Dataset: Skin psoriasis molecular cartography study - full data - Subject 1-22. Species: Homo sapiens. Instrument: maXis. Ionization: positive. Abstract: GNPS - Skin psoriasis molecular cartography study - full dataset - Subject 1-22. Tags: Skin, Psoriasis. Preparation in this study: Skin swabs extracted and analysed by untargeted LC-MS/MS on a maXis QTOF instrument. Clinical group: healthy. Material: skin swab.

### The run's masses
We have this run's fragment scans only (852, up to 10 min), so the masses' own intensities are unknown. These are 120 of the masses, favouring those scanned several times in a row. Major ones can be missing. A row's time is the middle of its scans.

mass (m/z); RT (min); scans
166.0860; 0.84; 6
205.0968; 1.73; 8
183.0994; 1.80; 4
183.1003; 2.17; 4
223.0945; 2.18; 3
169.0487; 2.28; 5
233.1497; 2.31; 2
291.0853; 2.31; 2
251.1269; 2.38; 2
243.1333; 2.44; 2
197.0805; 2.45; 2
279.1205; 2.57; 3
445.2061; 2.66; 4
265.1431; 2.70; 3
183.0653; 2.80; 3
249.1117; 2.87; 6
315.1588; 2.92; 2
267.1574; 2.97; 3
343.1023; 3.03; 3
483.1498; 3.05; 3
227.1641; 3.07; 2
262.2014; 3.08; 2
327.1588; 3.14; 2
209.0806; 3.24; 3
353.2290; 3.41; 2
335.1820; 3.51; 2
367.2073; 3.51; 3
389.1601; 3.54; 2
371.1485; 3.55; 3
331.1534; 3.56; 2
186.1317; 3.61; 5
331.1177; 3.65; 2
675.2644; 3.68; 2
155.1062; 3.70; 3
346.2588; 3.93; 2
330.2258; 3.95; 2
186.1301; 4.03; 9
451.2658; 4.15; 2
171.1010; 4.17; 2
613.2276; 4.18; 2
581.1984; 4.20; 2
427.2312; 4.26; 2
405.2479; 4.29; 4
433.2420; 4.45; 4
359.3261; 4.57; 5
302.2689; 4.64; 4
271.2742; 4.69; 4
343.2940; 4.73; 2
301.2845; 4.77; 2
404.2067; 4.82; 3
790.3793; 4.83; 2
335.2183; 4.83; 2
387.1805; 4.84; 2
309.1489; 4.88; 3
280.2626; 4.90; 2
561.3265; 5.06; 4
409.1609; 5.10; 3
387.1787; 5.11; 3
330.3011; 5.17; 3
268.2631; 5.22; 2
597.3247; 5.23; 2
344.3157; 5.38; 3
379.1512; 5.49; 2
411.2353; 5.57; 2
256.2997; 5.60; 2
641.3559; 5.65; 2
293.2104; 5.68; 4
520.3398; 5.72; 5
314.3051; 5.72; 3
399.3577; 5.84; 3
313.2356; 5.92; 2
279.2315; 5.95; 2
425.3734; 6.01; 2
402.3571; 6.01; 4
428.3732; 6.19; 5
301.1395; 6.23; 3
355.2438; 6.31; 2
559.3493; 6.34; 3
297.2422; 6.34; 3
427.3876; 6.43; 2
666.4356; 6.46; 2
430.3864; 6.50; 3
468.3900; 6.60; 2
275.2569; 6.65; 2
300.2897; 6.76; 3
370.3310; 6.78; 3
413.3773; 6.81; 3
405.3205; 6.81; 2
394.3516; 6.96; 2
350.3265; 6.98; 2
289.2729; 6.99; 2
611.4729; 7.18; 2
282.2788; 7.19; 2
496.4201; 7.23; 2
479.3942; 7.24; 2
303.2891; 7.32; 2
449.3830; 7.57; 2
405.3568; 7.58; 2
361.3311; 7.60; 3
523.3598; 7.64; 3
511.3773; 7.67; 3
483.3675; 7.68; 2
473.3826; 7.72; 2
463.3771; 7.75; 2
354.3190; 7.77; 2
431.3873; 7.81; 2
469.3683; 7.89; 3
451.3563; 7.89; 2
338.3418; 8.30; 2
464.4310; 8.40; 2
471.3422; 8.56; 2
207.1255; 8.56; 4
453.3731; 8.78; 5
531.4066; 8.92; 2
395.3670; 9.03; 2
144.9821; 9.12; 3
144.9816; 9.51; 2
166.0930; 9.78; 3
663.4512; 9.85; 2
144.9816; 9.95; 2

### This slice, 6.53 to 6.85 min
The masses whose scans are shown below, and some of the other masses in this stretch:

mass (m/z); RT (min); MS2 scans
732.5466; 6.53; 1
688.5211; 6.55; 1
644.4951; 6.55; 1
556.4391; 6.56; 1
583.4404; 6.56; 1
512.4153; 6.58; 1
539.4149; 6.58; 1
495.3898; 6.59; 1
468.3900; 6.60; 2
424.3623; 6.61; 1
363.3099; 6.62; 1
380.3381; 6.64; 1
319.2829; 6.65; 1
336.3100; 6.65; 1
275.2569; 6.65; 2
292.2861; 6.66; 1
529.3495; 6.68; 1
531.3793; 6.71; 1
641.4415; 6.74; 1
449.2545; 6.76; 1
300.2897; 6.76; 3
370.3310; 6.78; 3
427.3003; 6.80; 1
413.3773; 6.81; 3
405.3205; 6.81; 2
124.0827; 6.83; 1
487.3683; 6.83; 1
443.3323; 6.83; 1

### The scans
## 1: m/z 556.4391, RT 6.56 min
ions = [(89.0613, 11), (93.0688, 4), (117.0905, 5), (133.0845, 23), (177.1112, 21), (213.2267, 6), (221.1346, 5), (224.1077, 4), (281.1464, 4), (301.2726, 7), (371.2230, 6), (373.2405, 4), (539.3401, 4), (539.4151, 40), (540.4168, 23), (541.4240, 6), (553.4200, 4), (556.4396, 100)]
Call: [M+NH4]+ of C28H58O9; a weak lead is Octaethylene glycol monododecyl ether, CCCCCCCCCCCCOCCOCCOCCOCCOCCOCCOCCOCCO or something close to it.
Annotated peaks:
556.4396: C28H62NO9+ (precursor)
539.4151: C28H59O9+ (NH3 lost)
301.2726: C18H37O3+
177.1112: C8H17O4+
133.0845: C6H13O3+
117.0905: C6H13O2+
93.0688: C7H9+

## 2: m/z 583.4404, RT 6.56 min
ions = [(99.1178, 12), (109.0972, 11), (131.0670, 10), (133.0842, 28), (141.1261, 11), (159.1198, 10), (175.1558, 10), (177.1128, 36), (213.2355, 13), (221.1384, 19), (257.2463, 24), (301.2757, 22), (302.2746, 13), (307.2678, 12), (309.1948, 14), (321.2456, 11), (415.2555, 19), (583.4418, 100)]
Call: Ion formula C30H63O10+; adduct and structure open. This scan alone may not settle the call.

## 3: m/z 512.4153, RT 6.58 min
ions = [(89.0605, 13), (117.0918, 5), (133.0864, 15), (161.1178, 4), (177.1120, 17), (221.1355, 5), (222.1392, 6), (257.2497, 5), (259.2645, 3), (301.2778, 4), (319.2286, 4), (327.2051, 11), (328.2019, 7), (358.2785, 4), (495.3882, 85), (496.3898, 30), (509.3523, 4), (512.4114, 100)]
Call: [M+NH4]+ of C26H54O8; a weak lead is Dodecylheptaglycol, CCCCCCCCCCCCOCCOCCOCCOCCOCCOCCOCCO or something close to it. Likely class: Organooxygen compounds.
Annotated peaks:
512.4114: C26H58NO8+ (precursor)
495.3882: C26H55O8+ (NH3 lost)
259.2645: C16H35O2+
177.1120: C8H17O4+
161.1178: C8H17O3+
133.0864: C6H13O3+
117.0918: C6H13O2+
89.0605: C4H9O2+

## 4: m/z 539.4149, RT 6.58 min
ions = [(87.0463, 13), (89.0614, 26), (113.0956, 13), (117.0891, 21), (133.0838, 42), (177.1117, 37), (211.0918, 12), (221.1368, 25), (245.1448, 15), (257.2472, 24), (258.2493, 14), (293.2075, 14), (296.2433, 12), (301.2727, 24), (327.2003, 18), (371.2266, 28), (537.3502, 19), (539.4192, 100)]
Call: Comes out with scan 1, and the two masses fit one molecule, C28H58O9, as [M+NH4]+ there and [M+H]+ here. The ion is then C28H59O9+.

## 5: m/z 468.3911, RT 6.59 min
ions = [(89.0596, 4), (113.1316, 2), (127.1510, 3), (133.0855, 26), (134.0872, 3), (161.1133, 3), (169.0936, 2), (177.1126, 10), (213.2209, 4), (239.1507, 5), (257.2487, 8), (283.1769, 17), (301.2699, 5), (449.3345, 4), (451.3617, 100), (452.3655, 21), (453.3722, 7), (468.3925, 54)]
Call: [M+NH4]+ of C24H50O7; a weak lead is Hexaethylene glycol monododecyl ether, CCCCCCCCCCCCOCCOCCOCCOCCOCCOCCO or something close to it. Likely class: Organooxygen compounds.
Annotated peaks:
468.3925: C24H54NO7+ (precursor)
451.3617: C24H51O7+ (NH3 lost)
283.1769: C12H27O7+
257.2487: C16H33O2+
213.2209: C14H29O+

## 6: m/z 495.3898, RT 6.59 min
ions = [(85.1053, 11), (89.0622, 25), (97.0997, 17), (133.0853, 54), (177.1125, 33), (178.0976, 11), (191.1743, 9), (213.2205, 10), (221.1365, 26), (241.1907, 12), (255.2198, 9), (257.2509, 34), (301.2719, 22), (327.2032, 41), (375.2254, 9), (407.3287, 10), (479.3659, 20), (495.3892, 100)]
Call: Comes out with scan 3, and together they fit one molecule, C26H54O8, as [M+NH4]+ there and [M+H]+ here. So this ion is probably C26H55O8+.

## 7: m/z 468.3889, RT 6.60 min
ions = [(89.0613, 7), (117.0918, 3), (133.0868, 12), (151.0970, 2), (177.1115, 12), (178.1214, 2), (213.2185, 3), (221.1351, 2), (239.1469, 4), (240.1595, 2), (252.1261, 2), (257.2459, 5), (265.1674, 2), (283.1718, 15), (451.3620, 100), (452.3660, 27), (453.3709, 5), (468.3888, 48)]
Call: [M+NH4]+ of C24H50O7; a weak lead is Hexaethylene glycol monododecyl ether, CCCCCCCCCCCCOCCOCCOCCOCCOCCOCCO or something close to it. Likely class: Organooxygen compounds.
Annotated peaks:
468.3888: C24H54NO7+ (precursor)
451.3620: C24H51O7+ (NH3 lost)
257.2459: C16H33O2+
239.1469: C10H23O6+

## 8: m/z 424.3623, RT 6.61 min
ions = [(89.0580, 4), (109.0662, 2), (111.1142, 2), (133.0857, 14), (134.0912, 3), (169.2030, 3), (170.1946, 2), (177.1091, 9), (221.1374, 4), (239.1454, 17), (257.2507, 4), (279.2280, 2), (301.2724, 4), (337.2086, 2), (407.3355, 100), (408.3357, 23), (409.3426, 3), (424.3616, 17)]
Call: Likely Laureth-5, CCCCCCCCCCCCOCCOCCOCCOCCOCCO or a close isomer (C22H46O6, [M+NH4]+). This scan alone may not settle the call.
Annotated peaks:
424.3616: C22H50NO6+ (precursor)
407.3355: C22H47O6+ (NH3 lost)

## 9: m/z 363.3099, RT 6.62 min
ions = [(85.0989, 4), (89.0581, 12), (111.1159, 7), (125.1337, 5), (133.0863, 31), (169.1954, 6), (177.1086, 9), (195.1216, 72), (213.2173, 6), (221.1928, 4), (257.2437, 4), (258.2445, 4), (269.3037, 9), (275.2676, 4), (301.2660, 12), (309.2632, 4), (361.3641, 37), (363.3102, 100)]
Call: [M+H]+ of C20H42O5; a weak lead is 3,6,9,12-Tetraoxatetracosan-1-ol, CCCCCCCCCCCCOCCOCCOCCOCCO or something close to it. Likely class: Organooxygen compounds.
Annotated peaks:
363.3102: C20H43O5+ (precursor)
195.1216: C8H19O5+
169.1954: C12H25+
111.1159: C8H15+
Ranked candidates for C20H42O5 [M+H]+:
0.40 3,6,9,12-Tetraoxatetracosan-1-ol, CCCCCCCCCCCCOCCOCCOCCOCCO
0.05 2-[2-[2-[2-(3-methylundecoxy)ethoxy]ethoxy]ethoxy]ethanol, CCCCCCCCC(C)CCOCCOCCOCCOCCO
0.04 2-[2-[2-[2-(2-methylundecoxy)ethoxy]ethoxy]ethoxy]ethanol, CCCCCCCCCC(C)COCCOCCOCCOCCO
0.51 none of these

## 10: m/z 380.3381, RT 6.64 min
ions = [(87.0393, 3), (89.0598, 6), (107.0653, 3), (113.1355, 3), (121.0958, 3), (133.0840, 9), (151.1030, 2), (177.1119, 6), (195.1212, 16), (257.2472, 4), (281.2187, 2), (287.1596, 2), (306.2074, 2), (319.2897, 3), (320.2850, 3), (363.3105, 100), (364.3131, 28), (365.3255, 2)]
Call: Appears at about the same time as scan 9, and the two masses fit one molecule, C20H42O5, as [M+H]+ there and [M+NH4]+ here. Likely 3,6,9,12-Tetraoxatetracosan-1-ol, CCCCCCCCCCCCOCCOCCOCCOCCO or a close isomer (C20H42O5, [M+NH4]+). This scan alone may not settle the call.
Annotated peaks:
363.3105: C20H43O5+ (NH3 lost)
195.1212: C8H19O5+

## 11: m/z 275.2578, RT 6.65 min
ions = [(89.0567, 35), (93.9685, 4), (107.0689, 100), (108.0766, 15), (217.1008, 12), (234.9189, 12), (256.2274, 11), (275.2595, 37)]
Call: Ion formula C16H35O3+; adduct and structure open. This scan alone may not settle the call.

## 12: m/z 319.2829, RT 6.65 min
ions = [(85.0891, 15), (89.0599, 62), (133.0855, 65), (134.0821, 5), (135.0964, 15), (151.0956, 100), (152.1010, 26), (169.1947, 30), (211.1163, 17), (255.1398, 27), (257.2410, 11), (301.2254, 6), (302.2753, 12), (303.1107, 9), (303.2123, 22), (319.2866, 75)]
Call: C18H39O4+; most likely C18H38O4 as [M+H]+. No structure assigned. This scan alone may not settle the call.
Annotated peaks:
319.2866: C18H39O4+ (precursor)
169.1947: C12H25+
151.0956: C6H15O4+
Ranked candidates for C18H38O4 [M+H]+:
0.15 Triethylene Glycol Monododecyl Ether, CCCCCCCCCCCCOCCOCCOCCO
0.85 none of these

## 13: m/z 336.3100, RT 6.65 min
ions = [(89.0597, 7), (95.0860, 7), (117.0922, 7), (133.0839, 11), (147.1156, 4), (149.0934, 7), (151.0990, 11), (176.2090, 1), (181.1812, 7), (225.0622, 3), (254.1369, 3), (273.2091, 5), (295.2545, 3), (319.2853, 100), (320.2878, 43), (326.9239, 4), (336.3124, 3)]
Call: Appears at about the same time as scan 12, and together they fit one molecule, C18H38O4, as [M+H]+ there and [M+NH4]+ here. The ion is then C18H42NO4+.
Annotated peaks:
336.3124: C18H42NO4+ (precursor)
319.2853: C18H39O4+ (NH3 lost)
147.1156: C11H15+
95.0860: C7H11+
Ranked candidates for C18H38O4 [M+NH4]+:
0.10 Triethylene Glycol Monododecyl Ether, CCCCCCCCCCCCOCCOCCOCCO
0.90 none of these

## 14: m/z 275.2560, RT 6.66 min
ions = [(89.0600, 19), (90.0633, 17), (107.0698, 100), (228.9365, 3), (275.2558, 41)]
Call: [M+H]+ of C16H34O3; a weak lead is 2-(2-dodecoxyethoxy)ethanol, CCCCCCCCCCCCOCCOCCO or something close to it. Likely class: Organooxygen compounds. This scan alone may not settle the call.
Annotated peaks:
275.2558: C16H35O3+ (precursor)
107.0698: C4H11O3+

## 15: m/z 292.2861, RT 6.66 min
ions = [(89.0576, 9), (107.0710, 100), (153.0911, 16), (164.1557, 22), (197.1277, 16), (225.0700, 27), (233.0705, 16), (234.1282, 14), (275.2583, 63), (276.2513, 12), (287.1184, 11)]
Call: C16H38NO3+; most likely C16H34O3 as [M+NH4]+. No structure assigned. This scan alone may not settle the call.
Annotated peaks:
276.2513: C15H34NO3+ (CH4 lost)
275.2583: C16H35O3+ (NH3 lost)
107.0710: C4H11O3+
Ranked candidates for C16H34O3 [M+NH4]+:
0.38 2-(2-dodecoxyethoxy)ethanol, CCCCCCCCCCCCOCCOCCO
0.03 2-[2-(10-methylundecoxy)ethoxy]ethanol, CC(C)CCCCCCCCCOCCOCCO
0.59 none of these

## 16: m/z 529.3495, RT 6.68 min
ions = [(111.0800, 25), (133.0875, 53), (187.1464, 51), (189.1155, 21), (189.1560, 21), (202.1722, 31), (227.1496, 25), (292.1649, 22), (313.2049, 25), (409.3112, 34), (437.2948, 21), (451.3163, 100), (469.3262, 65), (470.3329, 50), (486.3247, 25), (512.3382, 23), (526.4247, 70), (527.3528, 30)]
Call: Tentative composition C32H49O6+. This scan alone may not settle the call. Some main peaks are unassigned, so the spectrum may be mixed.

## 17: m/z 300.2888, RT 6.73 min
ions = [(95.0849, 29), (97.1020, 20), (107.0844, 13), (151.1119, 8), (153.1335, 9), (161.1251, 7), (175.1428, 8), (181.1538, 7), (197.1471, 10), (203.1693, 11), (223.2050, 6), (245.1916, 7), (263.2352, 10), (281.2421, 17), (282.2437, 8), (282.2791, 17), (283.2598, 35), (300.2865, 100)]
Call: Mass differences fit H2O to 282.2791. By mass alone: 97.1020 C7H13+.

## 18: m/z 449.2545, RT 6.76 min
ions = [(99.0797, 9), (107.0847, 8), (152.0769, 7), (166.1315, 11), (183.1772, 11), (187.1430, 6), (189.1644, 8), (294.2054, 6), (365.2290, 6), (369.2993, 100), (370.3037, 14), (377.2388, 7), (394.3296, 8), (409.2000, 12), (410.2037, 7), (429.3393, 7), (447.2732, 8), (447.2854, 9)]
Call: Likely 2-[2-(2-tetradecoxyethoxy)ethoxy]ethyl hydrogen sulfate, CCCCCCCCCCCCCCOCCOCCOCCOS(=O)(=O)O or a close isomer (C20H42O7S, [M+Na]+). Likely class: Organic sulfuric acids and derivatives. This scan alone may not settle the call.
Annotated peaks:
369.2993: C20H42NaO4+ (SO3 lost)
189.1644: C14H21+
107.0847: C8H11+
99.0797: C6H11O+

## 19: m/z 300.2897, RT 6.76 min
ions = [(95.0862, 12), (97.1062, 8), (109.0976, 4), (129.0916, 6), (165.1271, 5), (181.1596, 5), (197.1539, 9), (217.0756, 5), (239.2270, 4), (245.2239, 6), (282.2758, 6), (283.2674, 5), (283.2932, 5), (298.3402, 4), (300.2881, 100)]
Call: Ion formula C18H38NO2+; adduct and structure open.

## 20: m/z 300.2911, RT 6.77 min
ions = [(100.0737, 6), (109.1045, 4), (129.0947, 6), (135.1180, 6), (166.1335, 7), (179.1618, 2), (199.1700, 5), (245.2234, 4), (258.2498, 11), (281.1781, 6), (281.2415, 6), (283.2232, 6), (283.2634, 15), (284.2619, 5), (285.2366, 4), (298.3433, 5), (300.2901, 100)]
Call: Ion formula C18H38NO2+; adduct and structure open. This scan alone may not settle the call.

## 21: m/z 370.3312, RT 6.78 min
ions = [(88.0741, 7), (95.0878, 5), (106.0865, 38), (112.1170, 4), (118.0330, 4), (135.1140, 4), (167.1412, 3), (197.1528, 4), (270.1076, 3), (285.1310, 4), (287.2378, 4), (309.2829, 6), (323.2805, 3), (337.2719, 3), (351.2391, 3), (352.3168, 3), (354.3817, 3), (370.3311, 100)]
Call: Ion formula C22H44NO3+; adduct and structure open.
Annotated peaks:
370.3311: C22H44NO3+ (precursor)
197.1528: C12H21O2+
106.0865: C4H12NO2+

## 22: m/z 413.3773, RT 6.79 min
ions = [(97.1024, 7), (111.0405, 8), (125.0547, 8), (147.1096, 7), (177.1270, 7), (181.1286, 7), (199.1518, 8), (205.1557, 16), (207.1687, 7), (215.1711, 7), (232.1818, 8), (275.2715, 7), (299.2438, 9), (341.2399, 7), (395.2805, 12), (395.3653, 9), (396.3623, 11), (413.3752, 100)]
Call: Tentative composition C29H49O+.

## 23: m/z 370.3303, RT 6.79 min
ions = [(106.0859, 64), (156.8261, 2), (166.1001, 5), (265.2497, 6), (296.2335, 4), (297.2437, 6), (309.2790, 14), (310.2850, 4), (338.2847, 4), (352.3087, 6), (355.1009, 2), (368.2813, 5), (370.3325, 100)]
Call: Tentatively the lipid FA 18:1 amide of diethanolamine (C22H43NO3, [M+H]+).
Annotated peaks:
370.3325: C22H44NO3+ (precursor)
309.2790: C20H37O2+ (C2H7NO lost)
297.2437: C18H33O3+ (C4H11N lost)
106.0859: C4H12NO2+

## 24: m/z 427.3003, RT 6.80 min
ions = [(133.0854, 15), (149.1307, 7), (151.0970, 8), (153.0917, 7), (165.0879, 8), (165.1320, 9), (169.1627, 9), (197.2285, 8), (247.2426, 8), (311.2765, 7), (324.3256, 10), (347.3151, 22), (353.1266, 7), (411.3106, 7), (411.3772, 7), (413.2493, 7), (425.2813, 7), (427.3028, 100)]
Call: Tentative composition C22H44NaO6+. This ion alone may not settle the call.

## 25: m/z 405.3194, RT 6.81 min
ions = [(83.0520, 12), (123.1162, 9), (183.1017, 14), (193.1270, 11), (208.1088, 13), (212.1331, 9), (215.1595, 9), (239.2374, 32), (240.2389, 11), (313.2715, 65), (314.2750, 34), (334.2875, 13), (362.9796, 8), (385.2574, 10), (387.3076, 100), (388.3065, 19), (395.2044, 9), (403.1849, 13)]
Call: Tentative composition C22H45O6+.
Annotated peaks:
387.3076: C22H43O5+ (H2O lost)
334.2875: C22H38O2+•
313.2715: C19H37O3+ (C3H8O3 lost)
239.2374: C16H31O+
183.1017: C10H15O3+
123.1162: C9H15+
Ranked candidates for C22H44O6 [M+H]+:
0.21 [3-(2,3-dihydroxypropoxy)-2-hydroxypropyl] hexadecanoate, CCCCCCCCCCCCCCCC(=O)OCC(O)COCC(O)CO
0.08 [2-(2,3-dihydroxypropoxy)-3-hydroxypropyl] hexadecanoate, CCCCCCCCCCCCCCCC(=O)OCC(CO)OCC(O)CO
0.03 CC(C)CCCCCCCCCCCCC(=O)OCC(O)COCC(O)CO
0.68 none of these

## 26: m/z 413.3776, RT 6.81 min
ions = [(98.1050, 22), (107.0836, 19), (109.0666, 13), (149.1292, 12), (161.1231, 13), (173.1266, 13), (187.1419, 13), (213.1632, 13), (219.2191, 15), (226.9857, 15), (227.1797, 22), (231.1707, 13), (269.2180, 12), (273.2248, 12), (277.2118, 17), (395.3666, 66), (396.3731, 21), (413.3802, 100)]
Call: Ion formula C29H49O+; adduct and structure open. Some main peaks are unassigned, so the spectrum may be mixed.

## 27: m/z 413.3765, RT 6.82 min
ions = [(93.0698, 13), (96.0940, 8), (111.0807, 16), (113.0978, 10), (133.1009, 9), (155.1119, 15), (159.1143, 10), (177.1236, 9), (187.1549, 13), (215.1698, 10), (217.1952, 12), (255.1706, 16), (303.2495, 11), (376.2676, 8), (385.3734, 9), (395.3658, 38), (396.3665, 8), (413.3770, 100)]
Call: Tentative composition C29H49O+.

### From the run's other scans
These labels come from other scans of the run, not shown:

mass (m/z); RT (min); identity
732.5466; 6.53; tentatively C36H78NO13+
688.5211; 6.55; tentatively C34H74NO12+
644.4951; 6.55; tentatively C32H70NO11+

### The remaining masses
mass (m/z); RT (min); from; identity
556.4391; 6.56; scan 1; tentatively Octaethylene glycol monododecyl ether or an isomer, C28H58O9 [M+NH4]+, usually a lab contaminant
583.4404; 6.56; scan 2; probably C30H63O10+
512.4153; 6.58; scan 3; tentatively Dodecylheptaglycol or an isomer, C26H54O8 [M+NH4]+, usually a lab contaminant
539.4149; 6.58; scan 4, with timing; probably [M+H]+ of the molecule that gives 556.4391 (tentatively Octaethylene glycol monododecyl ether or an isomer), usually a lab contaminant
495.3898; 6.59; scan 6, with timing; probably [M+H]+ of the molecule that gives 512.4153 (tentatively Dodecylheptaglycol or an isomer), usually a lab contaminant
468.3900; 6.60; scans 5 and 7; tentatively Hexaethylene glycol monododecyl ether or an isomer, C24H50O7 [M+NH4]+, usually a lab contaminant
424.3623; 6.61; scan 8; likely Laureth-5 or an isomer, C22H46O6 [M+NH4]+, usually a lab contaminant
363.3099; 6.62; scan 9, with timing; probably [M+H]+ of the molecule that gives 380.3381 (likely 3,6,9,12-Tetraoxatetracosan-1-ol or an isomer), usually a lab contaminant
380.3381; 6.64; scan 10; likely 3,6,9,12-Tetraoxatetracosan-1-ol or an isomer, C20H42O5 [M+NH4]+, usually a lab contaminant
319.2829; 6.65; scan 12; probably C18H38O4 [M+H]+
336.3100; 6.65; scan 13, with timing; probably [M+NH4]+ of the molecule that gives 319.2829 (C18H38O4)
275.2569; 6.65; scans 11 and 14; tentatively 2-(2-dodecoxyethoxy)ethanol or an isomer, C16H34O3 [M+H]+, usually a lab contaminant
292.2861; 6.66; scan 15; probably C16H34O3 [M+NH4]+, in a PEG-type series, so probably a contaminant
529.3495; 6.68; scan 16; tentatively C32H49O6+ (the spectrum may be mixed)
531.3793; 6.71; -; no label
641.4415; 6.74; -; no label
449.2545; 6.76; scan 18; likely 2-[2-(2-tetradecoxyethoxy)ethoxy]ethyl hydrogen sulfate or an isomer, C20H42O7S [M+Na]+, usually a lab contaminant
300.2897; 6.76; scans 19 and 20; probably C18H38NO2+
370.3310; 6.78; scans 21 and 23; tentatively FA 18:1 amide of diethanolamine, C22H43NO3 [M+H]+, usually a lab contaminant
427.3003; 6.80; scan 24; tentatively C22H44NaO6+
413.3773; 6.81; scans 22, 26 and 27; tentatively C29H49O+
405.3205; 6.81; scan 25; tentatively C22H45O6+
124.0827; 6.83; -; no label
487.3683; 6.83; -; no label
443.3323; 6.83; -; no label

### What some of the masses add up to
- At 6.56 min, 2 masses probably come from one molecule, tentatively Octaethylene glycol monododecyl ether or an isomer (C28H58O9), usually a lab contaminant: 556.4391 [M+NH4]+ and 539.4149 [M+H]+.
- At 6.58 min, 2 masses probably come from one molecule, tentatively Dodecylheptaglycol or an isomer (C26H54O8), usually a lab contaminant: 512.4153 [M+NH4]+ and 495.3898 [M+H]+.
- At 6.64 min, 2 masses probably come from one molecule, likely 3,6,9,12-Tetraoxatetracosan-1-ol or an isomer (C20H42O5), usually a lab contaminant: 380.3381 [M+NH4]+ and 363.3099 [M+H]+.
- At 6.65 min, 2 masses probably come from one molecule, C18H38O4: 319.2829 [M+H]+ and 336.3100 [M+NH4]+.